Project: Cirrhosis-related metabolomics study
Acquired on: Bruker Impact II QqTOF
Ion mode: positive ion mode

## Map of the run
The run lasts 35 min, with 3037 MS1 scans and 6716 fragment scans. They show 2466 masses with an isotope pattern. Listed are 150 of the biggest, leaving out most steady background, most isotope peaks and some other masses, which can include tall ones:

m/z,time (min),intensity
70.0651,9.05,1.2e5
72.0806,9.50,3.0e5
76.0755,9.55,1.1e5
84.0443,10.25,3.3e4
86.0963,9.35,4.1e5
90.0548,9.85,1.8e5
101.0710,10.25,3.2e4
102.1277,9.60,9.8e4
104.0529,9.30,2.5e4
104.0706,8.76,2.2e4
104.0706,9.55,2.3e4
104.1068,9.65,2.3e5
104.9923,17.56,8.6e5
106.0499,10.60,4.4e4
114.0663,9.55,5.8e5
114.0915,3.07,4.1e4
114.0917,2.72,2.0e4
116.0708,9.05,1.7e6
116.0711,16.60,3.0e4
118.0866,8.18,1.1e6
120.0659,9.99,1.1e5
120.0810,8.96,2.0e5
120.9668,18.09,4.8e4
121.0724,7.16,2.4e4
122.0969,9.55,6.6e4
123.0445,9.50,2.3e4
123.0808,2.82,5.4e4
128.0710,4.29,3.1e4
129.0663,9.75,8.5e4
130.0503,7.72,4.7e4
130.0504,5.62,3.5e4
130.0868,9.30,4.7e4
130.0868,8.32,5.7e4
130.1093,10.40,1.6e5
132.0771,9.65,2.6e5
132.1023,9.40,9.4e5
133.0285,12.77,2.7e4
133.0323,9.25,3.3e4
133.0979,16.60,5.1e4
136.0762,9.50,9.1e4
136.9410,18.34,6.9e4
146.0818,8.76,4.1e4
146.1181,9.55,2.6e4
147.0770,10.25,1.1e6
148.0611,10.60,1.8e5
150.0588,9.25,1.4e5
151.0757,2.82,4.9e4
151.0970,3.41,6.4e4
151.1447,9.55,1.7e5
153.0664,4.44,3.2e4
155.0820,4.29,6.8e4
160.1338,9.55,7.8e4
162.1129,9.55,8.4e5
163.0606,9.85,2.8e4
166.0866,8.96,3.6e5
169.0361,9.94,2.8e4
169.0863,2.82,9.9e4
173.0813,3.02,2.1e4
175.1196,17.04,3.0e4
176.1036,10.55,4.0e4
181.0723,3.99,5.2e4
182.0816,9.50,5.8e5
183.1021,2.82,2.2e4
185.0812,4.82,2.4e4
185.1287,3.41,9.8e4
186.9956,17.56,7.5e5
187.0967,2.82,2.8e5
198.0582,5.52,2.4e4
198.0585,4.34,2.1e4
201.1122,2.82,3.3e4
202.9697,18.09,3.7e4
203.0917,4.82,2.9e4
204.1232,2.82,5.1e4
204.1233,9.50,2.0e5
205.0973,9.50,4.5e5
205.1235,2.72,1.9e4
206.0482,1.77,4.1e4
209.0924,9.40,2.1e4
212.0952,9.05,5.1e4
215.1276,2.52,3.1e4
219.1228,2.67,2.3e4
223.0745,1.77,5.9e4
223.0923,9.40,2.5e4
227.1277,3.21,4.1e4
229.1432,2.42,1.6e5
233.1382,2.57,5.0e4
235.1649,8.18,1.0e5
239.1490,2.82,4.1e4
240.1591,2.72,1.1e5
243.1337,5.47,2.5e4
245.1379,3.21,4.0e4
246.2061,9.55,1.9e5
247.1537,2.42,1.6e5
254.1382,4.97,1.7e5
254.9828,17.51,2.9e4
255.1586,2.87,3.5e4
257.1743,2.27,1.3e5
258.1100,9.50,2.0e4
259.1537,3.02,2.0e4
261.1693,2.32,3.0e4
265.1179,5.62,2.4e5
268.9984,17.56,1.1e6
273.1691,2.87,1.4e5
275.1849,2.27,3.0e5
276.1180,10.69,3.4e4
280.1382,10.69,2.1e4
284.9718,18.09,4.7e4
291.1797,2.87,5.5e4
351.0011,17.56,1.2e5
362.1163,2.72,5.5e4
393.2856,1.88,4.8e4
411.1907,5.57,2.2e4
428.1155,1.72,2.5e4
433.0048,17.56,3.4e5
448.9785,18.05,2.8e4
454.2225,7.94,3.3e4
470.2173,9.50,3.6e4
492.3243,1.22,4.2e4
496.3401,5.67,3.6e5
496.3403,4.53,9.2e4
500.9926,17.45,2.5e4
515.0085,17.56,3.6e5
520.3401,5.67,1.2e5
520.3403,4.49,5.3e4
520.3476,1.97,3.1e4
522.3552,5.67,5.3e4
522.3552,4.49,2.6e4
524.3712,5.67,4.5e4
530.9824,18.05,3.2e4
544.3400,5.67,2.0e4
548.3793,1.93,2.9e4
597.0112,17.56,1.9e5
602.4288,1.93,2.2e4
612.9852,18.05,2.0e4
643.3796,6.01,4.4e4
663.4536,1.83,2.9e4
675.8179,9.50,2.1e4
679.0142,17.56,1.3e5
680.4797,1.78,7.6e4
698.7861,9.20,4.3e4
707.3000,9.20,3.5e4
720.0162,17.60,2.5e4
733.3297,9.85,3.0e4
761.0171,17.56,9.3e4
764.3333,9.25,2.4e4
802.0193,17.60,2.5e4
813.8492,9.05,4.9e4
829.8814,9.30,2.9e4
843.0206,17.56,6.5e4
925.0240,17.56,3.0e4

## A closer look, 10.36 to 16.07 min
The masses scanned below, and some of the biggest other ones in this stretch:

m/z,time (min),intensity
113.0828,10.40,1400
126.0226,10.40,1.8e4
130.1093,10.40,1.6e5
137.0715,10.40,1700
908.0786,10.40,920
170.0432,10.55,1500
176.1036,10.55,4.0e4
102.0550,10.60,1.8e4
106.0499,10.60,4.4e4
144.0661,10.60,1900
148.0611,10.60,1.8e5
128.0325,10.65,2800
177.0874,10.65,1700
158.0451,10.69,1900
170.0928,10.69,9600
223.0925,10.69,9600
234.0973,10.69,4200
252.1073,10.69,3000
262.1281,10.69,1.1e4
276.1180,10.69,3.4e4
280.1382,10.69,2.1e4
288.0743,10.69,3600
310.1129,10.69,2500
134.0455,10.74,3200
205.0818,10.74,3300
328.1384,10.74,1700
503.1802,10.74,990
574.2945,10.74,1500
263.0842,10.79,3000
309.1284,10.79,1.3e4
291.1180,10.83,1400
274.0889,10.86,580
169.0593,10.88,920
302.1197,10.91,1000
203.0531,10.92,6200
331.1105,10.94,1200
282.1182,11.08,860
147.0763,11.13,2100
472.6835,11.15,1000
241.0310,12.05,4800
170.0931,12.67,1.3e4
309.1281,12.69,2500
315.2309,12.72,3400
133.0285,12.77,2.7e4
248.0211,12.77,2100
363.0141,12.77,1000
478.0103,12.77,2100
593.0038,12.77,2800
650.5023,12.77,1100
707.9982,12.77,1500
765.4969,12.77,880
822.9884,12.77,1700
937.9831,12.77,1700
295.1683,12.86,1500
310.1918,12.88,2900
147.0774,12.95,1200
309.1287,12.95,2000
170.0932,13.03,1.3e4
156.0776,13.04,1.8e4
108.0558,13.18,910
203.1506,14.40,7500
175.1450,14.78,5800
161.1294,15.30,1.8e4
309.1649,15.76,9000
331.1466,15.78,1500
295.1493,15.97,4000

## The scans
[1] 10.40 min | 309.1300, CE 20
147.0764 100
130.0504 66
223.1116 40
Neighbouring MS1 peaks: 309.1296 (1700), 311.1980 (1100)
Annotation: C11H21N2O8+; most likely C11H20N2O8 as [M+H]+. No structure assigned. This scan alone may not settle the call. (p = 0.92).
Assigned peaks:
  147.0764 = C5H11N2O3+
  130.0504 = C5H8NO3+
Structure candidates for C11H20N2O8 [M+H]+, most likely first:
  NC(=O)CCC(NCC1(O)OCC(O)C(O)C1O)C(=O)O, p=0.11
  NC(=O)CCC(NCC(=O)C(O)C(O)C(O)CO)C(=O)O, p=0.09
  NC(=O)CCC(NC(C=O)C(O)C(O)C(O)CO)C(=O)O (in silico), p=0.08
  NC(=O)CCC(NC1OC(CO)C(O)C(O)C1O)C(=O)O, p=0.05
  not listed, p=0.67

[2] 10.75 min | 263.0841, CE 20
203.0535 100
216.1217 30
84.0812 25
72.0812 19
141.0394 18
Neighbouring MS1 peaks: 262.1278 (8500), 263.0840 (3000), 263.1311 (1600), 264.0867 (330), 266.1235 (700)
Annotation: Small ions: 84.0812 C5H10N+, 72.0812 C4H10N+. Commonly read as 84.0812 (lysine or pipecolate immonium), though other structures fit.

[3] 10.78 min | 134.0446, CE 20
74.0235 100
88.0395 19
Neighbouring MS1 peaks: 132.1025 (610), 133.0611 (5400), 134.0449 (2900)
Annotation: Aspartic acid, NC(CC(=O)O)C(=O)O; C4H7NO4, [M+H]+. No standard was run. (p = 0.96). Likely class: Carboxylic acids and derivatives.
Assigned peaks:
  88.0395 = C3H6NO2+ (loss of CH2O2)
  74.0235 = C2H4NO2+ (loss of C2H4O2)
Structure candidates for C4H7NO4 [M+H]+, most likely first:
  Aspartic acid, NC(CC(=O)O)C(=O)O, p=0.96
  not listed, p=0.04

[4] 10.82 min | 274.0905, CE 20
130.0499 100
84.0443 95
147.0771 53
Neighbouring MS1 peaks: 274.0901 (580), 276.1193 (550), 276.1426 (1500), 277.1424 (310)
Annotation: Ion formula probably C9H17NNaO7+. Another ion of the same compound would help confirm this. (p = 0.80).
Assigned peaks:
  147.0771 = C8H12NaO+
  130.0499 = C5H8NO3+
  84.0443 = C4H6NO+

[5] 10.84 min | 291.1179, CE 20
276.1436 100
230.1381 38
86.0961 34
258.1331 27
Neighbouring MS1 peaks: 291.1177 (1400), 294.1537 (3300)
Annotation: Composition C11H19N2O7+; not identified further. Another ion of the same compound would help confirm this. Much of the strong signal is not assigned to this ion.

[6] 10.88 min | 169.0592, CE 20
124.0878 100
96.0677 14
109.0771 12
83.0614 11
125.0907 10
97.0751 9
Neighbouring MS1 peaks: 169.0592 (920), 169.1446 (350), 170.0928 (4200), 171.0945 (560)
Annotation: Ion formula probably C5H10N2NaO3+. Another ion of the same compound would help confirm this. Much of the strong signal is not assigned to this ion.

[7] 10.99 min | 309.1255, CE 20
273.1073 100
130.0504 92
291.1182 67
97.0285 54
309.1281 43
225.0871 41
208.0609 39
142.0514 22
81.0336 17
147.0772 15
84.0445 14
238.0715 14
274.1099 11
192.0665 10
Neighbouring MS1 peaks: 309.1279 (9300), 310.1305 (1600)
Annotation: C11H21N2O8+; most likely C11H20N2O8 as [M+H]+. No structure assigned. (p = 0.73).
Assigned peaks:
  309.1281 = precursor
  291.1182 = C11H19N2O7+ (loss of H2O)
  273.1073 = C11H17N2O6+ (loss of 2 H2O)
  238.0715 = C11H12NO5+
  225.0871 = C10H13N2O4+
  208.0609 = C10H10NO4+
  192.0665 = C10H10NO3+
  147.0772 = C5H11N2O3+
  142.0514 = C6H8NO3+
  130.0504 = C5H8NO3+
  97.0285 = C5H5O2+
  84.0445 = C4H6NO+
  81.0336 = C5H5O+

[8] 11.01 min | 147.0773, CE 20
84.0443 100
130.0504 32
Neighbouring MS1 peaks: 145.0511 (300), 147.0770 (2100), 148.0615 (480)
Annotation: C5H11N2O3+; most likely C5H10N2O3 as [M+H]+. No structure assigned. (p = 0.86).
Assigned peaks:
  130.0504 = C5H8NO3+ (loss of NH3)
  84.0443 = C4H6NO+ (loss of CH5NO2)
Structure candidates for C5H10N2O3 [M+H]+, most likely first:
  Glutamine, NC(=O)CCC(N)C(=O)O, p=0.44
  not listed, p=0.56

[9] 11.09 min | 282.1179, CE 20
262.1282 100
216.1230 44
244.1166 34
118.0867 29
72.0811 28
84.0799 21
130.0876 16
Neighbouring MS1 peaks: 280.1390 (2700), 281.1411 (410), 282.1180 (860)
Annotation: Small ions: 118.0867 C5H12NO2+, 84.0799 C5H10N+, 72.0811 C4H10N+. Commonly read as 84.0799 (lysine or pipecolate immonium), though other structures fit.

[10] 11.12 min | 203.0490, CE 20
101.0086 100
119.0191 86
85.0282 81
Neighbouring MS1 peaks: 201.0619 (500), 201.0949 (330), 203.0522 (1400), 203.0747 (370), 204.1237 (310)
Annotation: Ion formula probably C7H11N2O3S+. This scan alone may not settle the call. Much of the strong signal is not assigned to this ion.

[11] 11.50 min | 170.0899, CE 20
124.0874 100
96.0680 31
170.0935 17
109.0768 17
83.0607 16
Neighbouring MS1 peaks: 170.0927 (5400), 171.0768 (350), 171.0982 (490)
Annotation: [M+H]+ of C7H11N3O2, probably 1-Methyl-L-histidine, Cn1cnc(CC(N)C(=O)O)c1. (p = 0.73).
Assigned peaks:
  170.0935 = precursor
  124.0874 = C6H10N3+ (loss of CH2O2)
  109.0768 = C6H9N2+ (loss of CH3NO2)
  83.0607 = C4H7N2+ (piece *c1cn(C)cn1)
Structure candidates for C7H11N3O2 [M+H]+, most likely first:
  1-Methyl-L-histidine, Cn1cnc(CC(N)C(=O)O)c1, p=0.73
  3-methylhistidine, Cn1cncc1CC(N)C(=O)O, p=0.04
  2-amino-3-(2-methyl-1H-imidazol-5-yl)propanoic acid, Cc1ncc(CC(N)C(=O)O)[nH]1, p=0.03
  not listed, p=0.20

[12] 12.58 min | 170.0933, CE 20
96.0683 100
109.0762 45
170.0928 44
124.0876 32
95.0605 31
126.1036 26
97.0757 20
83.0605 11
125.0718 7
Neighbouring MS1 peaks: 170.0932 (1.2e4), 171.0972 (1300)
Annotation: [M+H]+ of C7H11N3O2; best candidate, uncertain: 3-methylhistidine, Cn1cncc1CC(N)C(=O)O. (p = 0.59).
Assigned peaks:
  170.0928 = precursor
  126.1036 = C6H12N3+ (loss of CO2)
  125.0718 = C6H9N2O+ (loss of CH3NO)
  124.0876 = C6H10N3+ (loss of CH2O2)
  109.0762 = C6H9N2+ (loss of CH3NO2)
  97.0757 = C5H9N2+ (loss of C2H3NO2)
  95.0605 = C5H7N2+ (loss of C2H5NO2)
  83.0605 = C4H7N2+ (loss of C3H5NO2)
Structure candidates for C7H11N3O2 [M+H]+, most likely first:
  3-methylhistidine, Cn1cncc1CC(N)C(=O)O, p=0.59
  1-Methyl-L-histidine, Cn1cnc(CC(N)C(=O)O)c1, p=0.19
  not listed, p=0.22

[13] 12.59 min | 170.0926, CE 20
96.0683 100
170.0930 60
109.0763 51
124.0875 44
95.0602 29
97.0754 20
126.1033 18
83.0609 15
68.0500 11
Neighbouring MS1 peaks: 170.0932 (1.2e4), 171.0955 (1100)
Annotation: [M+H]+ of C7H11N3O2; best candidate, uncertain: 3-methylhistidine, Cn1cncc1CC(N)C(=O)O. (p = 0.59).
Assigned peaks:
  170.0930 = precursor
  126.1033 = C6H12N3+ (loss of CO2)
  124.0875 = C6H10N3+ (loss of CH2O2)
  109.0763 = C6H9N2+ (loss of CH3NO2)
  97.0754 = C5H9N2+ (loss of C2H3NO2)
  95.0602 = C5H7N2+ (loss of C2H5NO2)
  83.0609 = C4H7N2+ (loss of C3H5NO2)
  68.0500 = C4H6N+
Structure candidates for C7H11N3O2 [M+H]+, most likely first:
  3-methylhistidine, Cn1cncc1CC(N)C(=O)O, p=0.59
  1-Methyl-L-histidine, Cn1cnc(CC(N)C(=O)O)c1, p=0.19
  not listed, p=0.22

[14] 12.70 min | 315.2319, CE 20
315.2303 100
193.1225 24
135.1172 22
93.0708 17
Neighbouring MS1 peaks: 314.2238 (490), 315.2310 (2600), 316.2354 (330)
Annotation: Tentatively Cannabidiol, C=C(C)C1CCC(C)=CC1c1c(O)cc(CCCCC)cc1O or a related isomer (C21H30O2, [M+H]+). (p = 0.60).
Assigned peaks:
  315.2303 = precursor
  193.1225 = C12H17O2+
  135.1172 = C10H15+
  93.0708 = C7H9+
Structure candidates for C21H30O2 [M+H]+, most likely first:
  delta-8-tetrahydrocannabinol, CCCCCc1cc(O)c2c(c1)OC(C)(C)C1CC=C(C)CC21, p=0.17
  Cannabidiol, C=C(C)C1CCC(C)=CC1c1c(O)cc(CCCCC)cc1O, p=0.17
  Abnormal cannabidiol, C=C(C)C1CCC(C)=CC1c1c(O)cc(O)cc1CCCCC, p=0.05
  not listed, p=0.61

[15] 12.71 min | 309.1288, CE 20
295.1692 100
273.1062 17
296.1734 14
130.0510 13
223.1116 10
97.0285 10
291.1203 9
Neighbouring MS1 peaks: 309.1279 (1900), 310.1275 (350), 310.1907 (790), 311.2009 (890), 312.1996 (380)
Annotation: Composition C11H21N2O8+; not identified further. This scan alone may not settle the call. Much of the strong signal is not assigned to this ion.

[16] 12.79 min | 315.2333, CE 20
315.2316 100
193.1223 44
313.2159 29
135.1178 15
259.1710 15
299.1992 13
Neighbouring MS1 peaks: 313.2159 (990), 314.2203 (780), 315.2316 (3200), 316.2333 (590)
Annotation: C21H31O2+; most likely C21H30O2 as [M+H]+. No structure assigned. (p = 0.92).
Assigned peaks:
  315.2316 = precursor
  299.1992 = C20H27O2+ (loss of CH4)
  259.1710 = C17H23O2+ (loss of C4H8)
  193.1223 = C12H17O2+
  135.1178 = C10H15+
Structure candidates for C21H30O2 [M+H]+, most likely first:
  delta9-Tetrahydrocannabinol, CCCCCc1cc(O)c2c(c1)OC(C)(C)C1CCC(C)=CC21, p=0.16
  Cannabidiol, C=C(C)C1CCC(C)=CC1c1c(O)cc(CCCCC)cc1O, p=0.13
  not listed, p=0.71

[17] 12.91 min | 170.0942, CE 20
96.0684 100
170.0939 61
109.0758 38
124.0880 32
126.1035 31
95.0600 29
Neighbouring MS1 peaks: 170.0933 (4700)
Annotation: C7H12N3O2+; most likely C7H11N3O2 as [M+H]+. No structure assigned. (p = 0.89).
Assigned peaks:
  170.0939 = precursor
  126.1035 = C6H12N3+ (loss of CO2)
  124.0880 = C6H10N3+ (loss of CH2O2)
  109.0758 = C6H9N2+ (loss of CH3NO2)
  95.0600 = C5H7N2+ (loss of C2H5NO2)
Structure candidates for C7H11N3O2 [M+H]+, most likely first:
  1-Methyl-L-histidine, Cn1cnc(CC(N)C(=O)O)c1, p=0.29
  3-methylhistidine, Cn1cncc1CC(N)C(=O)O, p=0.12
  not listed, p=0.59

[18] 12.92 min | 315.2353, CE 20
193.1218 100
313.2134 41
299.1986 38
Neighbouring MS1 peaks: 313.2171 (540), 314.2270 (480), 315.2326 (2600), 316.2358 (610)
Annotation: C21H31O2+; most likely C21H30O2 as [M+H]+. No structure assigned. (p = 0.90).
Assigned peaks:
  299.1986 = C20H27O2+ (loss of CH4)
  193.1218 = C12H17O2+
Structure candidates for C21H30O2 [M+H]+, most likely first:
  delta9-Tetrahydrocannabinol, CCCCCc1cc(O)c2c(c1)OC(C)(C)C1CCC(C)=CC21, p=0.16
  Cannabidiol, C=C(C)C1CCC(C)=CC1c1c(O)cc(CCCCC)cc1O, p=0.13
  not listed, p=0.71

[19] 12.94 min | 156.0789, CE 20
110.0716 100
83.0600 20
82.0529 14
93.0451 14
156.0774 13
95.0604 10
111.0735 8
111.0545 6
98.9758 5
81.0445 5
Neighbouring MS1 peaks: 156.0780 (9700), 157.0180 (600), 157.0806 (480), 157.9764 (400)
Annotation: Tentatively histidine, NC(Cc1c[nH]cn1)C(=O)O or a related isomer (C6H9N3O2, [M+H]+). (p = 0.60).
Assigned peaks:
  156.0774 = precursor
  111.0545 = C5H7N2O+ (loss of CH3NO)
  110.0716 = C5H8N3+ (loss of CH2O2)
  95.0604 = C5H7N2+ (loss of CH3NO2)
  93.0451 = C5H5N2+ (loss of CH5NO2)
  83.0600 = C4H7N2+ (loss of C2H3NO2)
  81.0445 = C4H5N2+ (loss of C2H5NO2)
Structure candidates for C6H9N3O2 [M+H]+, most likely first:
  histidine, NC(Cc1c[nH]cn1)C(=O)O, p=0.30
  3-Imidazolyl-alanine, NC(Cc1ncc[nH]1)C(=O)O, p=0.04
  not listed, p=0.66

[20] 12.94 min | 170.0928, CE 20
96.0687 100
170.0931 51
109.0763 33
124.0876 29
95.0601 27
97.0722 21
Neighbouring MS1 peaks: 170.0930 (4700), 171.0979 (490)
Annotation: [M+H]+ of C7H11N3O2, probably 3-methylhistidine, Cn1cncc1CC(N)C(=O)O. (p = 0.74). Likely class: Carboxylic acids and derivatives.
Assigned peaks:
  170.0931 = precursor
  124.0876 = C6H10N3+ (loss of CH2O2)
  109.0763 = C6H9N2+ (loss of CH3NO2)
  95.0601 = C5H7N2+ (piece *Cc1cncn1C)
Structure candidates for C7H11N3O2 [M+H]+, most likely first:
  3-methylhistidine, Cn1cncc1CC(N)C(=O)O, p=0.74
  1-Methyl-L-histidine, Cn1cnc(CC(N)C(=O)O)c1, p=0.05
  not listed, p=0.21

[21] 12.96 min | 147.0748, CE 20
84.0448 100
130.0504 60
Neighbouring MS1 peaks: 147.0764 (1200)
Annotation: C5H11N2O3+; most likely C5H10N2O3 as [M+H]+. No structure assigned. (p = 0.86).
Assigned peaks:
  130.0504 = C5H8NO3+ (loss of NH3)
  84.0448 = C4H6NO+ (loss of CH5NO2)
Structure candidates for C5H10N2O3 [M+H]+, most likely first:
  Glutamine, NC(=O)CCC(N)C(=O)O, p=0.44
  not listed, p=0.56

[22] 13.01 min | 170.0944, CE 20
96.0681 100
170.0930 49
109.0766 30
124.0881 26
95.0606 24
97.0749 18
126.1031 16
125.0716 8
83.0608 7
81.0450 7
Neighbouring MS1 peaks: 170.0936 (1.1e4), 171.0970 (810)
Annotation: C7H12N3O2+; most likely C7H11N3O2 as [M+H]+. No structure assigned. (p = 0.90).
Assigned peaks:
  170.0930 = precursor
  126.1031 = C6H12N3+ (loss of CO2)
  125.0716 = C6H9N2O+ (loss of CH3NO)
  124.0881 = C6H10N3+ (loss of CH2O2)
  109.0766 = C6H9N2+ (loss of CH3NO2)
  97.0749 = C5H9N2+ (loss of C2H3NO2)
  95.0606 = C5H7N2+ (loss of C2H5NO2)
  83.0608 = C4H7N2+ (loss of C3H5NO2)
  81.0450 = C4H5N2+ (loss of C3H7NO2)
Structure candidates for C7H11N3O2 [M+H]+, most likely first:
  1-Methyl-L-histidine, Cn1cnc(CC(N)C(=O)O)c1, p=0.30
  3-methylhistidine, Cn1cncc1CC(N)C(=O)O, p=0.12
  not listed, p=0.58

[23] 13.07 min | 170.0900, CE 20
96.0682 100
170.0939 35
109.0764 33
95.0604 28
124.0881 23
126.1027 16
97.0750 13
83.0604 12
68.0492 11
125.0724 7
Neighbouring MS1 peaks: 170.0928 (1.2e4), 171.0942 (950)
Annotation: C7H12N3O2+; most likely C7H11N3O2 as [M+H]+. No structure assigned. (p = 0.90).
Assigned peaks:
  170.0939 = precursor
  126.1027 = C6H12N3+ (loss of CO2)
  125.0724 = C6H9N2O+ (loss of CH3NO)
  124.0881 = C6H10N3+ (loss of CH2O2)
  109.0764 = C6H9N2+ (loss of CH3NO2)
  97.0750 = C5H9N2+ (loss of C2H3NO2)
  95.0604 = C5H7N2+ (loss of C2H5NO2)
  83.0604 = C4H7N2+ (loss of C3H5NO2)
  68.0492 = C4H6N+
Structure candidates for C7H11N3O2 [M+H]+, most likely first:
  1-Methyl-L-histidine, Cn1cnc(CC(N)C(=O)O)c1, p=0.30
  3-methylhistidine, Cn1cncc1CC(N)C(=O)O, p=0.12
  not listed, p=0.58

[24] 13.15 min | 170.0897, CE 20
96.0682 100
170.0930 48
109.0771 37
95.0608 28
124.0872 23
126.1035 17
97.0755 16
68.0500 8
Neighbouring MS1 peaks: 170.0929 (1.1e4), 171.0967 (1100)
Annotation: C7H12N3O2+; most likely C7H11N3O2 as [M+H]+. No structure assigned. (p = 0.90).
Assigned peaks:
  170.0930 = precursor
  126.1035 = C6H12N3+ (loss of CO2)
  124.0872 = C6H10N3+ (loss of CH2O2)
  109.0771 = C6H9N2+ (loss of CH3NO2)
  97.0755 = C5H9N2+ (loss of C2H3NO2)
  95.0608 = C5H7N2+ (loss of C2H5NO2)
  68.0500 = C4H6N+
Structure candidates for C7H11N3O2 [M+H]+, most likely first:
  1-Methyl-L-histidine, Cn1cnc(CC(N)C(=O)O)c1, p=0.30
  3-methylhistidine, Cn1cncc1CC(N)C(=O)O, p=0.12
  not listed, p=0.58

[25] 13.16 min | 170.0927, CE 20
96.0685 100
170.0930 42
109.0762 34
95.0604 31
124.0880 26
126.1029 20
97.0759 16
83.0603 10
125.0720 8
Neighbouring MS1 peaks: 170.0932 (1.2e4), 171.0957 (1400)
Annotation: [M+H]+ of C7H11N3O2; best candidate, uncertain: 3-methylhistidine, Cn1cncc1CC(N)C(=O)O. (p = 0.58). Likely class: Carboxylic acids and derivatives.
Assigned peaks:
  170.0930 = precursor
  126.1029 = C6H12N3+ (loss of CO2)
  125.0720 = C6H9N2O+ (loss of CH3NO)
  124.0880 = C6H10N3+ (loss of CH2O2)
  109.0762 = C6H9N2+ (loss of CH3NO2)
  97.0759 = C5H9N2+ (loss of C2H3NO2)
  95.0604 = C5H7N2+ (loss of C2H5NO2)
  83.0603 = C4H7N2+ (loss of C3H5NO2)
Structure candidates for C7H11N3O2 [M+H]+, most likely first:
  3-methylhistidine, Cn1cncc1CC(N)C(=O)O, p=0.58
  1-Methyl-L-histidine, Cn1cnc(CC(N)C(=O)O)c1, p=0.19
  not listed, p=0.23

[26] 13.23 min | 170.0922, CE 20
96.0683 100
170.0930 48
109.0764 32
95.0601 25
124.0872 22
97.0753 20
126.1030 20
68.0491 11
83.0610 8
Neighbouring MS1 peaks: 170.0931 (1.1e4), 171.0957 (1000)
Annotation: [M+H]+ of C7H11N3O2; best candidate, uncertain: 3-methylhistidine, Cn1cncc1CC(N)C(=O)O. (p = 0.58).
Assigned peaks:
  170.0930 = precursor
  126.1030 = C6H12N3+ (loss of CO2)
  124.0872 = C6H10N3+ (loss of CH2O2)
  109.0764 = C6H9N2+ (loss of CH3NO2)
  97.0753 = C5H9N2+ (loss of C2H3NO2)
  95.0601 = C5H7N2+ (loss of C2H5NO2)
  83.0610 = C4H7N2+ (loss of C3H5NO2)
  68.0491 = C4H6N+
Structure candidates for C7H11N3O2 [M+H]+, most likely first:
  3-methylhistidine, Cn1cncc1CC(N)C(=O)O, p=0.58
  1-Methyl-L-histidine, Cn1cnc(CC(N)C(=O)O)c1, p=0.19
  not listed, p=0.23

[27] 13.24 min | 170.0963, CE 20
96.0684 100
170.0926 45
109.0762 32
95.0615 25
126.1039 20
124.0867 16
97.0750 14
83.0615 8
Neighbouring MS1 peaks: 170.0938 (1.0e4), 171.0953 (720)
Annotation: No confident match or formula.

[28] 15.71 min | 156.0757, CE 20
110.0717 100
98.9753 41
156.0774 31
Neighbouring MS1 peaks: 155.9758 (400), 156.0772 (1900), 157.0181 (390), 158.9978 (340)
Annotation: [M+H]+ of C6H9N3O2; best candidate, uncertain: histidine, NC(Cc1c[nH]cn1)C(=O)O. (p = 0.69).
Assigned peaks:
  156.0774 = precursor
  110.0717 = C5H8N3+ (loss of CH2O2)
Structure candidates for C6H9N3O2 [M+H]+, most likely first:
  histidine, NC(Cc1c[nH]cn1)C(=O)O, p=0.69
  not listed, p=0.31

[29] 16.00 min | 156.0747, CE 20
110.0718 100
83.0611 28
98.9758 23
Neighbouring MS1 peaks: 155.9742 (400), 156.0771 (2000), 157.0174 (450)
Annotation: [M+H]+ of C6H9N3O2; best candidate, uncertain: histidine, NC(Cc1c[nH]cn1)C(=O)O. (p = 0.69).
Assigned peaks:
  110.0718 = C5H8N3+ (loss of CH2O2)
  83.0611 = C4H7N2+ (loss of C2H3NO2)
Structure candidates for C6H9N3O2 [M+H]+, most likely first:
  histidine, NC(Cc1c[nH]cn1)C(=O)O, p=0.69
  not listed, p=0.31

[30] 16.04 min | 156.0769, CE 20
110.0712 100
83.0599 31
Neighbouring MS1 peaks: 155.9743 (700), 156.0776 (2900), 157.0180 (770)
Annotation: [M+H]+ of C6H9N3O2; best candidate, uncertain: histidine, NC(Cc1c[nH]cn1)C(=O)O. (p = 0.69).
Assigned peaks:
  110.0712 = C5H8N3+ (loss of CH2O2)
  83.0599 = C4H7N2+ (loss of C2H3NO2)
Structure candidates for C6H9N3O2 [M+H]+, most likely first:
  histidine, NC(Cc1c[nH]cn1)C(=O)O, p=0.69
  not listed, p=0.31

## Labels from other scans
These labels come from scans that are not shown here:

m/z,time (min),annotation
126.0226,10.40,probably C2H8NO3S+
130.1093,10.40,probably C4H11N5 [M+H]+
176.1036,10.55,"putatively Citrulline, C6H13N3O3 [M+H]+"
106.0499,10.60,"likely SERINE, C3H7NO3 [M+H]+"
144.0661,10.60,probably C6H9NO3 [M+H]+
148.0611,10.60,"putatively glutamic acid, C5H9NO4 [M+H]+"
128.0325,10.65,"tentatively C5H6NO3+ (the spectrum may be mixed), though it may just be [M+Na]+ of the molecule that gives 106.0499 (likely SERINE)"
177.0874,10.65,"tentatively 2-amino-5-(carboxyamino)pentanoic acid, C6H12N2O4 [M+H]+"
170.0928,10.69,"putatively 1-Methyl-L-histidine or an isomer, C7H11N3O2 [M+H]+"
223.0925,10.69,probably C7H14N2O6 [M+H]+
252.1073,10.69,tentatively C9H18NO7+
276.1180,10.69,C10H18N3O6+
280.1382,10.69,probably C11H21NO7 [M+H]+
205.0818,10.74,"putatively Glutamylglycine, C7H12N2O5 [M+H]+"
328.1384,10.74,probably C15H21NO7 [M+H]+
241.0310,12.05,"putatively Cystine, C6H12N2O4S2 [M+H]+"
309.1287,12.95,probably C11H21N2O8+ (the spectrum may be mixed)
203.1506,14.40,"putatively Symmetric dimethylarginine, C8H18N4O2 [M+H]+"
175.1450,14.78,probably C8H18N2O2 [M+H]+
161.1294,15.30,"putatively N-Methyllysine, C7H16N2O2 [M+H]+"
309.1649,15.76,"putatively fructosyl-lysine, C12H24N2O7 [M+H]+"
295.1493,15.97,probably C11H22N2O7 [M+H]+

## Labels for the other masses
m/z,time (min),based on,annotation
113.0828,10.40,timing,probably [M+H-NH3]+ of the molecule that gives 130.1093 (C4H11N5)
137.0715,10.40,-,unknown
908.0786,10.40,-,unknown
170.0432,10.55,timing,probably [M+Na]+ of the molecule that gives 148.0611 (putatively glutamic acid)
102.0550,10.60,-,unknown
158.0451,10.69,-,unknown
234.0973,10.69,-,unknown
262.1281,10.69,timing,probably [M+H-H2O]+ of the molecule that gives 280.1382 (C11H21NO7)
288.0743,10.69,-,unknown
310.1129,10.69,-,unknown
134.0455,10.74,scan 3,"Aspartic acid, C4H7NO4 [M+H]+"
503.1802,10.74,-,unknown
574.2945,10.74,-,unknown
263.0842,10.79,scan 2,unknown
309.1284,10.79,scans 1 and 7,probably C11H20N2O8 [M+H]+
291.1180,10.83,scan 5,probably C11H19N2O7+ (the spectrum may be mixed)
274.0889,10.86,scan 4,tentatively C9H17NNaO7+
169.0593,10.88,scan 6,tentatively C5H10N2NaO3+ (the spectrum may be mixed)
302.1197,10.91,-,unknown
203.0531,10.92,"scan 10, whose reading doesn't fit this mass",unknown
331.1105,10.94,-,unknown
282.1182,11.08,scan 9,unknown
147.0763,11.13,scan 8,probably C5H10N2O3 [M+H]+
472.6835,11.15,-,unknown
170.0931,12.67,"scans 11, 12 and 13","likely 1-Methyl-L-histidine, C7H11N3O2 [M+H]+"
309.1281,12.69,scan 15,probably C11H21N2O8+ (the spectrum may be mixed)
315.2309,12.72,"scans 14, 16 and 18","tentatively Cannabidiol or an isomer, C21H30O2 [M+H]+"
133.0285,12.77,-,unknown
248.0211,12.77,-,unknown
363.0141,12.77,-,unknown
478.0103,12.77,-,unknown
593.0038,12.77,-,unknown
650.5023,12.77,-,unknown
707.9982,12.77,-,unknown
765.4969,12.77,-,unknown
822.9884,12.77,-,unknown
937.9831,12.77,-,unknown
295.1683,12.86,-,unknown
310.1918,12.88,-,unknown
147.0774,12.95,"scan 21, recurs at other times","probably C5H10N2O3 [M+H]+ (perhaps background, or a peak's tail)"
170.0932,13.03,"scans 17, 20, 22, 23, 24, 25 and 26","likely 3-methylhistidine, C7H11N3O2 [M+H]+"
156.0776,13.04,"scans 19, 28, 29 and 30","tentatively histidine or an isomer, C6H9N3O2 [M+H]+"
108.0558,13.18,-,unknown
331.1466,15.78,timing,probably [M+Na]+ of the molecule that gives 309.1649 (putatively fructosyl-lysine)

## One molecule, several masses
- At 10.40 min, 2 masses probably come from one molecule, C4H11N5: 130.1093 [M+H]+ and 113.0828 [M+H-NH3]+.
- At 10.60 min, 2 masses probably come from one molecule, putatively glutamic acid (C5H9NO4): 148.0611 [M+H]+ and 170.0432 [M+Na]+.
- At 10.69 min, 2 masses probably come from one molecule, C11H21NO7: 280.1382 [M+H]+ and 262.1281 [M+H-H2O]+.
- At 15.76 min, 2 masses probably come from one molecule, putatively fructosyl-lysine (C12H24N2O7): 309.1649 [M+H]+ and 331.1466 [M+Na]+.